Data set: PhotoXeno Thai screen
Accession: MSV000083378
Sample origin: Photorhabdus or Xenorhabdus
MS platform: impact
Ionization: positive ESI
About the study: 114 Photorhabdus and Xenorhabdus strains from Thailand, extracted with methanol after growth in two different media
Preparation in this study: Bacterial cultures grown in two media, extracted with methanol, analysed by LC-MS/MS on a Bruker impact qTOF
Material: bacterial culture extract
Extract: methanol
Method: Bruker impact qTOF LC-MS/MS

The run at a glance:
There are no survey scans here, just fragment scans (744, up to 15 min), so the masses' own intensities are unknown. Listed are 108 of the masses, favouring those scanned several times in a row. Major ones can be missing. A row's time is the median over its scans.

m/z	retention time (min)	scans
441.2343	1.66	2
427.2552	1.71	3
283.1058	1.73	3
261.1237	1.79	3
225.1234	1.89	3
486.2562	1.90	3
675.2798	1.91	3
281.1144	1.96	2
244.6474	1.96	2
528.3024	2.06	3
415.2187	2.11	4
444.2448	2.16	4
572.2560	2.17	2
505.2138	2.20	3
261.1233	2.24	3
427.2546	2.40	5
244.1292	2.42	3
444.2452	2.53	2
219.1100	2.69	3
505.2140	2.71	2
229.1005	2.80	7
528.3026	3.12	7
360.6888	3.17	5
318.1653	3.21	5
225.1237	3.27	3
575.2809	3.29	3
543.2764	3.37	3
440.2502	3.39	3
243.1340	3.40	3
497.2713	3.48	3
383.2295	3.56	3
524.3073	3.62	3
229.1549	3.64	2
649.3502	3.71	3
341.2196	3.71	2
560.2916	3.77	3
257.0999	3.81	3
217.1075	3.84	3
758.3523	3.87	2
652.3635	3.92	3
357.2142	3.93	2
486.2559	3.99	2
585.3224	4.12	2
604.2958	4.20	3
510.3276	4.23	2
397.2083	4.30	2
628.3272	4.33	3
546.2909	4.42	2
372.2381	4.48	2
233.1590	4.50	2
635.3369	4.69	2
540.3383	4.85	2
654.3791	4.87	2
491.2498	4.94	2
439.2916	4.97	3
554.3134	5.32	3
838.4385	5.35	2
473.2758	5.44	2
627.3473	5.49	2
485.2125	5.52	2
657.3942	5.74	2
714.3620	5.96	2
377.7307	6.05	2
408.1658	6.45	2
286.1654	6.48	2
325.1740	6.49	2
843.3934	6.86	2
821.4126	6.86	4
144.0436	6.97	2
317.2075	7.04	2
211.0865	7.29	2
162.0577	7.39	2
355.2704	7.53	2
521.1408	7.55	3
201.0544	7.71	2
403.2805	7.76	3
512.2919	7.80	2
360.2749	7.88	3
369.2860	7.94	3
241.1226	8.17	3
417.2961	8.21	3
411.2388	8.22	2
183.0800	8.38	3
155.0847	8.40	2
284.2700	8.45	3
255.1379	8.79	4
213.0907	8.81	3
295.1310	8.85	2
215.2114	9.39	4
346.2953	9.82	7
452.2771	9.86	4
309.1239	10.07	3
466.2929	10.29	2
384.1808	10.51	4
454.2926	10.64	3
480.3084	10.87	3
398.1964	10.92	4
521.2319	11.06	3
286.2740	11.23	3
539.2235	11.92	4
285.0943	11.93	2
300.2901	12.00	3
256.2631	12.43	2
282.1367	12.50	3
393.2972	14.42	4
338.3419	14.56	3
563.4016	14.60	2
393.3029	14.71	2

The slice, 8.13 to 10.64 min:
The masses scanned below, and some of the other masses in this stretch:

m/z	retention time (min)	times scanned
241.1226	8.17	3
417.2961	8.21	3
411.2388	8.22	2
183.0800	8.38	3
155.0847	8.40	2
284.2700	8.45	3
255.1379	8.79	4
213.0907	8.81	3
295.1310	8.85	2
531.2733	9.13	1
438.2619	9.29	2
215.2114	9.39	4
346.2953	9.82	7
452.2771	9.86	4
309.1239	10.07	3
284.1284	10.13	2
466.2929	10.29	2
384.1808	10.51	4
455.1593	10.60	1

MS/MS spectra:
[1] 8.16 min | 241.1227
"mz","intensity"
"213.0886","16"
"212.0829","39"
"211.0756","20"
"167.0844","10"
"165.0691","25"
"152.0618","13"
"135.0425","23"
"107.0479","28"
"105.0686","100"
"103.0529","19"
Best ion formula, uncertain: C16H17O2+. Possibly formed in the source. Confidence 0.72.
Assigned peaks:
- 103.0529 C8H7+
- 105.0686 C8H9+
- 107.0479 C7H7O+
- 135.0425 C8H7O2+
- 165.0691 C13H9+ (C3H8O2 lost)
- 167.0844 C13H11+ (C3H6O2 lost)
- 211.0756 C14H11O2+ (C2H6 lost)

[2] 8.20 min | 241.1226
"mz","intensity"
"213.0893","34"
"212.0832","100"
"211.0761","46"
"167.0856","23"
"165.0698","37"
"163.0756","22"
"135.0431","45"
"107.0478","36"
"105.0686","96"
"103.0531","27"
Best ion formula, uncertain: C16H17O2+. Possibly formed in the source. Confidence 0.63.
Assigned peaks:
- 103.0531 C8H7+
- 105.0686 C8H9+
- 107.0478 C7H7O+
- 135.0431 C8H7O2+
- 163.0756 C10H11O2+ (C6H6 lost)
- 165.0698 C13H9+ (C3H8O2 lost)
- 167.0856 C13H11+ (C3H6O2 lost)
- 211.0761 C14H11O2+ (C2H6 lost)

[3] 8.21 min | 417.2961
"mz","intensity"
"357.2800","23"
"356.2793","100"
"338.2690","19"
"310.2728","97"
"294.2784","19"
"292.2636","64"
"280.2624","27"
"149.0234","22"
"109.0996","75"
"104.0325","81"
Ion C21H41N2O6+, likely [M+H]+ of C21H40N2O6; structure open. Confidence 0.77.
Assigned peaks:
- 104.0325 C3H6NO3+
- 109.0996 C8H13+
- 149.0234 C8H5O3+
- 280.2624 C18H34NO+
- 292.2636 C19H34NO+
- 294.2784 C19H36NO+
- 310.2728 C19H36NO2+
- 338.2690 C20H36NO3+ (CH5NO3 lost)
- 356.2793 C20H38NO4+ (CH3NO2 lost)

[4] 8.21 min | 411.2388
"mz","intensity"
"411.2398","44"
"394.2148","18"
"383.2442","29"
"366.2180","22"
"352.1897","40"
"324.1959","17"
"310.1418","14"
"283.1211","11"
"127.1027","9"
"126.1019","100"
Precursor loses NH3 to 394.2148, CO to 383.2442, CH3NO to 366.2180. Candidate ion formulas, none certain: C20H35N4O3S+ 0.48.

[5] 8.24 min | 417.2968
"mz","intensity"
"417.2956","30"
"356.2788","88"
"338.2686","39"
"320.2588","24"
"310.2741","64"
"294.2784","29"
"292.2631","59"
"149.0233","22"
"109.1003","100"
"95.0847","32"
Ion C21H41N2O6+, likely [M+H]+ of C21H40N2O6; structure open. Confidence 0.76.
Assigned peaks:
- 95.0847 C7H11+
- 109.1003 C8H13+
- 149.0233 C8H5O3+
- 292.2631 C19H34NO+
- 294.2784 C19H36NO+
- 310.2741 C19H36NO2+
- 320.2588 C20H34NO2+
- 338.2686 C20H36NO3+ (CH5NO3 lost)
- 356.2788 C20H38NO4+ (CH3NO2 lost)
- 417.2956 precursor

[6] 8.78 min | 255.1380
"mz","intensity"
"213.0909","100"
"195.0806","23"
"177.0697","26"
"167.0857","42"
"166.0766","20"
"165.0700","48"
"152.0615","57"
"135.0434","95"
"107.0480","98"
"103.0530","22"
Probably not a sample metabolite as such: calcium adduct ion, CaC14H24Na+. Confidence 0.52.

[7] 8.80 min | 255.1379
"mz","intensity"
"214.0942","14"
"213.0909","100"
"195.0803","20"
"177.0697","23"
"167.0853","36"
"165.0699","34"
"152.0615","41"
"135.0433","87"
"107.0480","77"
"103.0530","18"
Probably not a sample metabolite as such: calcium adduct ion, CaC14H24Na+. Confidence 0.52.

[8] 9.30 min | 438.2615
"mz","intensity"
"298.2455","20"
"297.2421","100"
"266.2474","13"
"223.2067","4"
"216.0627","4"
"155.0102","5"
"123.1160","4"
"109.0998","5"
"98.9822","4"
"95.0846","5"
Ion C20H41NO7P+, likely [M+H]+ of C20H40NO7P; structure open. Confidence 0.97. Likely class: Glycerophospholipids.
Assigned peaks:
- 95.0846 C7H11+
- 109.0998 C8H13+
- 223.2067 C15H27O+
- 266.2474 C17H32NO+
- 297.2421 C18H33O3+

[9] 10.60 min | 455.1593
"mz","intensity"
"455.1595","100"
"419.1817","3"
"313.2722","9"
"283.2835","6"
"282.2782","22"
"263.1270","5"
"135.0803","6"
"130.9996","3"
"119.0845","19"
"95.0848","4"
Precursor loses HCl to 419.1817.

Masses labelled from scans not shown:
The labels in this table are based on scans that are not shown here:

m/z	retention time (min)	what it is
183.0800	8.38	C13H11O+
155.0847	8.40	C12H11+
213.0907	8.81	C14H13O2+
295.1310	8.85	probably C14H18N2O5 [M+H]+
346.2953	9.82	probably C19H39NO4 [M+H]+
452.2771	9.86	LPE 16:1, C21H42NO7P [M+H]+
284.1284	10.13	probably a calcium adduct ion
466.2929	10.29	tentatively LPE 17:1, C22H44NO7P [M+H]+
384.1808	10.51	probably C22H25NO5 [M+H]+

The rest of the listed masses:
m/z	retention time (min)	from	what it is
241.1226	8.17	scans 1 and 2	tentatively C16H17O2+
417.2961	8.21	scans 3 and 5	probably C21H40N2O6 [M+H]+
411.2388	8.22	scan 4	unlabelled
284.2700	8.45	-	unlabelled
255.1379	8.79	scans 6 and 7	probably a calcium adduct ion
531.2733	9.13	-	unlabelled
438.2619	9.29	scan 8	probably C20H40NO7P [M+H]+
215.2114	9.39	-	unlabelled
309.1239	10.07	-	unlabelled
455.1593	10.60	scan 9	unlabelled